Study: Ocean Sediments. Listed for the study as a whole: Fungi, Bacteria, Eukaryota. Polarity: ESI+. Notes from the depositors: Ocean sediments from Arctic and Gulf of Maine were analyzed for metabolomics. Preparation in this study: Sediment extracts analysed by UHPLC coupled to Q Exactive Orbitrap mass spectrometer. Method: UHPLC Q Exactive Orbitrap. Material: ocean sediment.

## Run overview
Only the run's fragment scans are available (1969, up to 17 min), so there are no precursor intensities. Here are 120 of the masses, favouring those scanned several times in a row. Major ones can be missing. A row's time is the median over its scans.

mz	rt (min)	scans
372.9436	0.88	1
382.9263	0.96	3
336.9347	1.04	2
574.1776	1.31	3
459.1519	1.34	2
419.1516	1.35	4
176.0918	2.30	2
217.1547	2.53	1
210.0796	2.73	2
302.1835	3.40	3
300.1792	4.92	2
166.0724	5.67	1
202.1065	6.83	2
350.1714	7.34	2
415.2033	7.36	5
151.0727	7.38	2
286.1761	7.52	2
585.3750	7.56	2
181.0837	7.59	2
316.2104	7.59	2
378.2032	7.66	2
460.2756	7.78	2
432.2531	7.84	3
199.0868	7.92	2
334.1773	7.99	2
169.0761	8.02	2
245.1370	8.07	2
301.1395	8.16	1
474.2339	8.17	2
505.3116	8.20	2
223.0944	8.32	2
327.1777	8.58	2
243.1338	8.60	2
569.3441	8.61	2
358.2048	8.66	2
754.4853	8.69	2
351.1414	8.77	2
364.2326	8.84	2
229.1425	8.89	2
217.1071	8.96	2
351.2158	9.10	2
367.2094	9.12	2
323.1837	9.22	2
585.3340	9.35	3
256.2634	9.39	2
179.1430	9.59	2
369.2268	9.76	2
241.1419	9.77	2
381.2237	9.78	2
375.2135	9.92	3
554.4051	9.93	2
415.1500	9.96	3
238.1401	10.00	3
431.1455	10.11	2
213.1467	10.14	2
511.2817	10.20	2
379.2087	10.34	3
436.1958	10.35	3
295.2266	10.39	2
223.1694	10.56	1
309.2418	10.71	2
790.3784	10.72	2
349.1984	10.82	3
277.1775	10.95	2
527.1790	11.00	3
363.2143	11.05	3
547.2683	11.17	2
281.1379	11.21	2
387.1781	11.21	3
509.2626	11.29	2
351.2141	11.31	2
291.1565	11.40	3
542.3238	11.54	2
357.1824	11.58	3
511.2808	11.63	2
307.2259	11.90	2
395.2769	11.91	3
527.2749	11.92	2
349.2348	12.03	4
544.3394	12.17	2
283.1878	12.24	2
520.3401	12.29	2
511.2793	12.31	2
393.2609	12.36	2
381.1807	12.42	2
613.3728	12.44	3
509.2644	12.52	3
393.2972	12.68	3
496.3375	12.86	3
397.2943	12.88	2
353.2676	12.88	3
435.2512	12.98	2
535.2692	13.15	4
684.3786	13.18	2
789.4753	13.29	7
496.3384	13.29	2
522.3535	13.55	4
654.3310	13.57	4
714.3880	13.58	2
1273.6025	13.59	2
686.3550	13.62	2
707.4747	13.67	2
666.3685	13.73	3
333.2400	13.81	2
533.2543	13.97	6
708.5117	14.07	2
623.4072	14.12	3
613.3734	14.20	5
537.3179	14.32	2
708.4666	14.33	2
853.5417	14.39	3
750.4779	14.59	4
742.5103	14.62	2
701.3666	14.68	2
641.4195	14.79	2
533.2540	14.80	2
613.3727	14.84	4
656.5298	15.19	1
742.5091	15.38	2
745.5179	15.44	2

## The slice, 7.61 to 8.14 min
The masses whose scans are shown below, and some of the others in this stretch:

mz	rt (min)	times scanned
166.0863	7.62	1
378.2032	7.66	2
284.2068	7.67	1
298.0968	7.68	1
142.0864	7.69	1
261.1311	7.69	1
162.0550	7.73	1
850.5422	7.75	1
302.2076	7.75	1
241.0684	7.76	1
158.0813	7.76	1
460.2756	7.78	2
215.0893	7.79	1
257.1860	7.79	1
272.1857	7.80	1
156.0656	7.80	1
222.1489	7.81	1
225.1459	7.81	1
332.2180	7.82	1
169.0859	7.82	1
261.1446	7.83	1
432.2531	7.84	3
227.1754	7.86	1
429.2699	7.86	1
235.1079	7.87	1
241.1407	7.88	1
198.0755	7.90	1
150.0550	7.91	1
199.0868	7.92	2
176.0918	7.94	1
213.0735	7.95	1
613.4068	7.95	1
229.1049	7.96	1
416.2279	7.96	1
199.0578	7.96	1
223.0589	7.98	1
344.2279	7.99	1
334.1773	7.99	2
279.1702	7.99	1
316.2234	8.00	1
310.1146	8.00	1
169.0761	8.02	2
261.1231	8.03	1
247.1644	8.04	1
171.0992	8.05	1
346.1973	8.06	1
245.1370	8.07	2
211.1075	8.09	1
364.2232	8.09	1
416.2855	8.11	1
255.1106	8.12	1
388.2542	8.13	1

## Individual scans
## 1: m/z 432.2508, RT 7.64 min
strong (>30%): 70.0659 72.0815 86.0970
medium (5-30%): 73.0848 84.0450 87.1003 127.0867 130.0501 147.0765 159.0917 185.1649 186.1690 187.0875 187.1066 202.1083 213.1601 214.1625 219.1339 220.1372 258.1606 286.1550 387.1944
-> Mass differences fit C2H7N to 387.1944. Small ions: 159.0917 C10H11N2+, 147.0765 C5H11N2O3+, 130.0501 C5H8NO3+, 127.0867 C6H11N2O+, 86.0970 C5H12N+, 84.0450 C4H6NO+. Commonly read as 159.0917 (tryptophan immonium), 86.0970 (leucine or isoleucine immonium), though other structures fit.

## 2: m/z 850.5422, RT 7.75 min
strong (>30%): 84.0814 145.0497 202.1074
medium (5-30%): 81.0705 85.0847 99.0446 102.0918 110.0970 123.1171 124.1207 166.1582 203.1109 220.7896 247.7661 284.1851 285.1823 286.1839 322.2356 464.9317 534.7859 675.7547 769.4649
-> Small ions: 145.0497 C6H9O4+, 123.1171 C9H15+, 110.0970 C7H12N+, 102.0918 C5H12NO+, 99.0446 C5H7O2+, 84.0814 C5H10N+, 81.0705 C6H9+. Commonly read as 84.0814 (lysine or pipecolate immonium), though other structures fit.

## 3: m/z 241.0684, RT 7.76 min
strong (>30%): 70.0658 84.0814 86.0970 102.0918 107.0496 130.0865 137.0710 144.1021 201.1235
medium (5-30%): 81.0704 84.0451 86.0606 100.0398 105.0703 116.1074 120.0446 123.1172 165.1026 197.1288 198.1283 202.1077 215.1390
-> Small ions: 137.0710 C7H9N2O+, 100.0398 C4H6NO2+, 86.0606 C4H8NO+, 84.0451 C4H6NO+, 81.0704 C6H9+. Commonly read as 84.0451 (glutamate or glutamine fragment), though other structures fit.

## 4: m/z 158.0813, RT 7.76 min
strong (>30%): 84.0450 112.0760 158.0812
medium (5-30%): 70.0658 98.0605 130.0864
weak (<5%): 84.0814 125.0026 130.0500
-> Ion formula C7H12NO3+; adduct and structure open. Likely class: Carboxylic acids and derivatives.
Possible structures (probability): 2-(ethylamino)pentanedioic acid, CCNC(CCC(=O)O)C(=O)O as [M+H-H2O]+: 0.10; 1-ethyl-5-oxopyrrolidine-2-carboxylic acid, CCN1C(=O)CCC1C(=O)O as [M+H]+: 0.06; not listed: 0.84
Peaks: 70.0658 = C4H8N+; 84.0450 = C4H6NO+; 98.0605 = C5H8NO+; 112.0760 = C6H10NO+; 130.0864 = C6H12NO2+; 158.0812 = C7H12NO3+ (precursor)

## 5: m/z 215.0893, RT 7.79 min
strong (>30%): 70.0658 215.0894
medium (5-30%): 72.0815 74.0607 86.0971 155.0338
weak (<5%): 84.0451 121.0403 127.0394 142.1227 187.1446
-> Small ions: 74.0607 C3H8NO+.

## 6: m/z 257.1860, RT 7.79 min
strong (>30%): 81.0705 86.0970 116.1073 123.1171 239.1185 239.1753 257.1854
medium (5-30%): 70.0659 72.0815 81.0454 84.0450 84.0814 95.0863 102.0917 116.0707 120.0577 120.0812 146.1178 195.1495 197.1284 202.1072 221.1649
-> C13H25N2O3+; most likely C13H24N2O3 as [M+H]+. No structure assigned.
Peaks: 70.0659 = C4H8N+; 72.0815 = C4H10N+; 81.0454 = C4H5N2+; 81.0705 = C6H9+; 84.0450 = C4H6NO+; 84.0814 = C5H10N+; 86.0970 = C5H12N+; 95.0863 = C7H11+; 102.0917 = C5H12NO+; 116.0707 = C5H10NO2+; 116.1073 = C6H14NO+; 120.0577 = C8H8O+•; 120.0812 = C8H10N+; 123.1171 = C9H15+; 146.1178 = C7H16NO2+; 195.1495 = C11H19N2O+; 197.1284 = C10H17N2O2+; 221.1649 = C13H21N2O+; 239.1753 = C13H23N2O2+; 257.1854 = C13H25N2O3+ (precursor)

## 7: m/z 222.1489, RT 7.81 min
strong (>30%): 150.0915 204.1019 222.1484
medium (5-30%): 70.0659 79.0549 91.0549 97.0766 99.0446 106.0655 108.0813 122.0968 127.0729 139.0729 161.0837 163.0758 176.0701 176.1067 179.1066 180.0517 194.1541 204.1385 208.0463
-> Ion formula C13H20NO2+; adduct and structure open.
Peaks: 70.0659 = C4H8N+; 79.0549 = C6H7+; 91.0549 = C7H7+; 99.0446 = C5H7O2+; 106.0655 = C7H8N+; 108.0813 = C7H10N+; 122.0968 = C8H12N+; 150.0915 = C9H12NO+; 161.0837 = C10H11NO+•; 163.0758 = C10H11O2+; 176.1067 = C11H14NO+; 179.1066 = C11H15O2+; 194.1541 = C12H20NO+; 204.1385 = C13H18NO+; 222.1484 = C13H20NO2+ (precursor)

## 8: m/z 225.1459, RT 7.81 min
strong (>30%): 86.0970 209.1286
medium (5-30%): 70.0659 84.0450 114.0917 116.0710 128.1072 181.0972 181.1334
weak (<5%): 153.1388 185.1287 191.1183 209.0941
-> Small ions: 86.0970 C5H12N+. Commonly read as 86.0970 (leucine or isoleucine immonium), though other structures fit.

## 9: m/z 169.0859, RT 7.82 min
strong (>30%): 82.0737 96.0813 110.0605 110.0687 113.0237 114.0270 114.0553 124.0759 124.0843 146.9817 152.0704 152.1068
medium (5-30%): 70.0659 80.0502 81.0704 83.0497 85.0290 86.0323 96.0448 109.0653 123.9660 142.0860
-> Mass differences fit C4H8 to 113.0237, C2H4O2 to 109.0653. Small ions: 124.0759 C7H10NO+, 114.0553 C5H8NO2+, 113.0237 C5H5O3+, 110.0605 C6H8NO+, 109.0653 C7H9O+, 96.0813 C6H10N+, 96.0448 C5H6NO+, 85.0290 C4H5O2+, 83.0497 C5H7O+, 81.0704 C6H9+.

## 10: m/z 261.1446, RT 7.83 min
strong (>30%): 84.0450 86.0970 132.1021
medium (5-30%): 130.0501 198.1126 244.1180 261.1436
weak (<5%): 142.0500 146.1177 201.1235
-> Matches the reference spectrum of gamma-Glutamylleucine. Formula C11H20N2O5, ion [M+H]+, structure OC(=O)C(CC(C)C)NC(=O)CCC(N)C(=O)O. Regioisomers cannot be ruled out by MS2. Compound class: Organic acids and derivatives / Carboxylic acids and derivatives.
Peaks: 84.0450 = C4H6NO+; 86.0970 = C5H12N+; 130.0501 = C5H8NO3+; 132.1021 = C6H14NO2+; 142.0500 = C6H8NO3+; 198.1126 = C10H16NO3+; 244.1180 = C11H18NO5+; 261.1436 = C11H21N2O5+ (precursor)

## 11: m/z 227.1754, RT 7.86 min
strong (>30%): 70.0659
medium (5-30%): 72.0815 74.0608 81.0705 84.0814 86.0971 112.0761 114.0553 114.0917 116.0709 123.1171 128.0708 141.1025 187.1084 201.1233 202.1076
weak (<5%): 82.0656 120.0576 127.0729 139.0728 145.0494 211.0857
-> Ion formula C12H23N2O2+; adduct and structure open.
Peaks: 70.0659 = C4H8N+; 72.0815 = C4H10N+; 74.0608 = C3H8NO+; 81.0705 = C6H9+; 84.0814 = C5H10N+; 86.0971 = C5H12N+; 112.0761 = C6H10NO+; 114.0553 = C5H8NO2+; 114.0917 = C6H12NO+; 116.0709 = C5H10NO2+; 123.1171 = C9H15+; 128.0708 = C6H10NO2+; 141.1025 = C7H13N2O+

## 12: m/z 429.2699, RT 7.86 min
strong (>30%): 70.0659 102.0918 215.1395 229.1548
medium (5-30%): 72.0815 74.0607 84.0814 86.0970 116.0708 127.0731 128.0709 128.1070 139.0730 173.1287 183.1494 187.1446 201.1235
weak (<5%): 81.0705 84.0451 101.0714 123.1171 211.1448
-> C20H37N4O6+; most likely C20H36N4O6 as [M+H]+. No structure assigned.
Possible structures for C20H36N4O6 [M+H]+ (probability): CCC(C)C(NC(=O)C1CCCN1C(=O)C(NC(=O)C(N)C(C)O)C(C)C)C(=O)O (in silico): 0.09; CC(C)CC(NC(=O)C1CCCN1C(=O)C(NC(=O)C(N)C(C)O)C(C)C)C(=O)O (in silico): 0.03; not listed: 0.88
Peaks: 70.0659 = C4H8N+; 72.0815 = C4H10N+; 74.0607 = C3H8NO+; 84.0814 = C5H10N+; 86.0970 = C5H12N+; 101.0714 = C4H9N2O+; 102.0918 = C5H12NO+; 116.0708 = C5H10NO2+; 123.1171 = C9H15+; 128.0709 = C6H10NO2+; 128.1070 = C7H14NO+; 173.1287 = C8H17N2O2+; 183.1494 = C10H19N2O+; 187.1446 = C9H19N2O2+; 201.1235 = C9H17N2O3+; 215.1395 = C10H19N2O3+; 229.1548 = C11H21N2O3+

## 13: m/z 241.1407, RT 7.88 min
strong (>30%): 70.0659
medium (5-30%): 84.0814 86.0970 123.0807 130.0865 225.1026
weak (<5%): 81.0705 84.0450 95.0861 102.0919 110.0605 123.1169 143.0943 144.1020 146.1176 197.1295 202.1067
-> No confident match or formula.

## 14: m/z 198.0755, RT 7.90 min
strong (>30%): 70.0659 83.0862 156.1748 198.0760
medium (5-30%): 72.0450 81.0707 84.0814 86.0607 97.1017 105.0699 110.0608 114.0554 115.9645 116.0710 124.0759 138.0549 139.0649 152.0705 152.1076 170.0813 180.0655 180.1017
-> Tentative composition C9H12NO4+.
Peaks: 70.0659 = C4H8N+; 72.0450 = C3H6NO+; 81.0707 = C6H9+; 83.0862 = C6H11+; 84.0814 = C5H10N+; 86.0607 = C4H8NO+; 105.0699 = C8H9+; 110.0608 = C6H8NO+; 114.0554 = C5H8NO2+; 116.0710 = C5H10NO2+; 124.0759 = C7H10NO+; 138.0549 = C7H8NO2+; 152.0705 = C8H10NO2+; 170.0813 = C8H12NO3+; 180.0655 = C9H10NO3+; 198.0760 = C9H12NO4+ (precursor)

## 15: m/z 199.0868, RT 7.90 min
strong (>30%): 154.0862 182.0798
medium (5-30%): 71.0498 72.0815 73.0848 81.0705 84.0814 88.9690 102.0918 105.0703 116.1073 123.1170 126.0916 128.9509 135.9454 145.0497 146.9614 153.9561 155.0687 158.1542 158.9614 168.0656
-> Ion formula C12H11N2O+; adduct and structure open. A better scan would help confirm this. Much of the strong signal is not assigned to this ion.

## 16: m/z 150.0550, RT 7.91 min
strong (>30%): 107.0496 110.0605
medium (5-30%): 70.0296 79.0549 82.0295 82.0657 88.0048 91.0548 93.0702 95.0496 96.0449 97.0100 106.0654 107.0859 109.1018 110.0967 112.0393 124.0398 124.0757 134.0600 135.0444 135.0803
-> Ion formula C8H8NO2+; adduct and structure open.
Peaks: 70.0296 = C3H4NO+; 79.0549 = C6H7+; 82.0295 = C4H4NO+; 91.0548 = C7H7+; 95.0496 = C6H7O+; 96.0449 = C5H6NO+; 106.0654 = C7H8N+; 107.0496 = C7H7O+; 112.0393 = C5H6NO2+; 124.0398 = C6H6NO2+

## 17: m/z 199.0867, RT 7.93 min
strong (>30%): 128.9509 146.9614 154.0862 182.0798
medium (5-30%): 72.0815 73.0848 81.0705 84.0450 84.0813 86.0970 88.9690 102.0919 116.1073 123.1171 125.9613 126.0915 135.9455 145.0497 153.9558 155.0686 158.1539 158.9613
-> Ion formula C12H11N2O+; adduct and structure open. A better scan would help confirm this. Much of the strong signal is not assigned to this ion.

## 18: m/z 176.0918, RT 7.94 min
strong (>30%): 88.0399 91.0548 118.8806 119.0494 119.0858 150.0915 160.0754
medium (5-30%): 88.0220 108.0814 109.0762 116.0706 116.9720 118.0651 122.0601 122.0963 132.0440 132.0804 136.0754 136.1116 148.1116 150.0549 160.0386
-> C7H14NO4+; most likely C7H13NO4 as [M+H]+. No structure assigned. Much of the strong signal is not assigned to this ion.

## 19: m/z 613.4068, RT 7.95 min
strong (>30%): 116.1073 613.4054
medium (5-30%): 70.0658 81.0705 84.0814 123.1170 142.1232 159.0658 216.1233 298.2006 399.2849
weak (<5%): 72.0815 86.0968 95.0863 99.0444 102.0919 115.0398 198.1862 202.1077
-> C32H57N2O9+; most likely C32H56N2O9 as [M+H]+. No structure assigned.
Peaks: 70.0658 = C4H8N+; 81.0705 = C6H9+; 84.0814 = C5H10N+; 86.0968 = C5H12N+; 116.1073 = C6H14NO+; 123.1170 = C9H15+; 142.1232 = C8H16NO+; 159.0658 = C7H11O4+; 202.1077 = C9H16NO4+; 216.1233 = C10H18NO4+; 613.4054 = C32H57N2O9+ (precursor)

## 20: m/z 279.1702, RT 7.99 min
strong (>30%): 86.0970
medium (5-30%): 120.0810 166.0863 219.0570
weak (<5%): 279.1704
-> Tentatively H-Leu-Phe-OH, CC(C)CC(N)C(=O)NC(Cc1ccccc1)C(=O)O or a related isomer (C15H22N2O3, [M+H]+). Likely class: Carboxylic acids and derivatives.
Peaks: 86.0970 = C5H12N+; 120.0810 = C8H10N+; 166.0863 = C9H12NO2+; 279.1704 = C15H23N2O3+ (precursor)

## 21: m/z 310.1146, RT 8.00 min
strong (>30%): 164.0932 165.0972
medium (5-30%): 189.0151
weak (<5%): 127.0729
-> Tentative composition C12H16N5O5+.

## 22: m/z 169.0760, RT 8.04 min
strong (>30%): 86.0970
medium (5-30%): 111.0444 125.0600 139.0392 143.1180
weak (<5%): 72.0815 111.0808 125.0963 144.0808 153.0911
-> Tentative composition C11H9N2+. Possibly formed in the source. Much of the strong signal is not assigned to this ion.

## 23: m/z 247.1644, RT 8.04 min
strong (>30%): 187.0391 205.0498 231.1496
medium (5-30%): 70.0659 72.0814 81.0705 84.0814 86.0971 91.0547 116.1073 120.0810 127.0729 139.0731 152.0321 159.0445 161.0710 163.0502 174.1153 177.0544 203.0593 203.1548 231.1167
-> Small ions: 116.1073 C6H14NO+, 84.0814 C5H10N+, 81.0705 C6H9+, 72.0814 C4H10N+.

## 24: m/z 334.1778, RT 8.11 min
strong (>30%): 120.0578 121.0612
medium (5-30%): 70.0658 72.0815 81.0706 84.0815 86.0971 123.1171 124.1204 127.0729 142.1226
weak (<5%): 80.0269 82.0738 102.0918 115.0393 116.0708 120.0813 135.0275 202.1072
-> Small ions: 142.1226 C8H16NO+, 123.1171 C9H15+, 86.0971 C5H12N+, 84.0815 C5H10N+, 81.0706 C6H9+.

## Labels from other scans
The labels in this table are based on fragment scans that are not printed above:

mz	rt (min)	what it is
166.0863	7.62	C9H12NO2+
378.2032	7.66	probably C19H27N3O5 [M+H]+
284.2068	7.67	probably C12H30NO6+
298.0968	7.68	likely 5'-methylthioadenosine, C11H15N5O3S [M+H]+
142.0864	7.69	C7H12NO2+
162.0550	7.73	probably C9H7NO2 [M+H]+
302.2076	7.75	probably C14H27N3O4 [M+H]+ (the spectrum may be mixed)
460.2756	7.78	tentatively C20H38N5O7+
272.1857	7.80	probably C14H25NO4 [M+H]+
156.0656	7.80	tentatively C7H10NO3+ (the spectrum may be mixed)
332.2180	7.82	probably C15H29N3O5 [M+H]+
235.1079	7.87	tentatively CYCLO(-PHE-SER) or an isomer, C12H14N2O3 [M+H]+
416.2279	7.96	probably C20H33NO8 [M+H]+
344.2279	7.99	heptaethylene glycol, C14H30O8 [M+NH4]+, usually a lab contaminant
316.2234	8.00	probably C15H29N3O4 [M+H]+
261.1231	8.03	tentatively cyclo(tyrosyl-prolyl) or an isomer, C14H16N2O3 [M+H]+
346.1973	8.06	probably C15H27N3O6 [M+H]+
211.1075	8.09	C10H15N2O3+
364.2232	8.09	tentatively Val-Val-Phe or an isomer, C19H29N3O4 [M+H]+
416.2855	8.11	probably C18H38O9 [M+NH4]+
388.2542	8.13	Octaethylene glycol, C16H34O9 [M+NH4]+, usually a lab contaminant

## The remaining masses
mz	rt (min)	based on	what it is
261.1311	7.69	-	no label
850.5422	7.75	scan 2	no label
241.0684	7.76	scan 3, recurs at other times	no label (perhaps background, or a peak's tail)
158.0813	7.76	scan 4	C7H12NO3+
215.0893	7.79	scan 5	no label
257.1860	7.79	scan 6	probably C13H24N2O3 [M+H]+
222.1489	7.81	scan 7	C13H20NO2+
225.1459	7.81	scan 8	no label
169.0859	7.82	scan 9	no label
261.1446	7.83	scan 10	putatively gamma-Glutamylleucine or an isomer, C11H20N2O5 [M+H]+
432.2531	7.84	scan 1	no label
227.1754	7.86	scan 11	C12H23N2O2+
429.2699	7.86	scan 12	probably C20H36N4O6 [M+H]+
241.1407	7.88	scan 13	no label
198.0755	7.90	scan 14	tentatively C9H12NO4+
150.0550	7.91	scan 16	C8H8NO2+
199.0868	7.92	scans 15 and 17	probably C12H11N2O+ (the spectrum may be mixed)
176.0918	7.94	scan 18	probably C7H13NO4 [M+H]+ (the spectrum may be mixed)
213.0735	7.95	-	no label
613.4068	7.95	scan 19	probably C32H56N2O9 [M+H]+
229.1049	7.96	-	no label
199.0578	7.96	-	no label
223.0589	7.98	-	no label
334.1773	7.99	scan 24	no label
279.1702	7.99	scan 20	tentatively H-Leu-Phe-OH or an isomer, C15H22N2O3 [M+H]+
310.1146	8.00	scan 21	tentatively C12H16N5O5+
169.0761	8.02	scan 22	tentatively C11H9N2+ (the spectrum may be mixed)
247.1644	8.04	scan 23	no label
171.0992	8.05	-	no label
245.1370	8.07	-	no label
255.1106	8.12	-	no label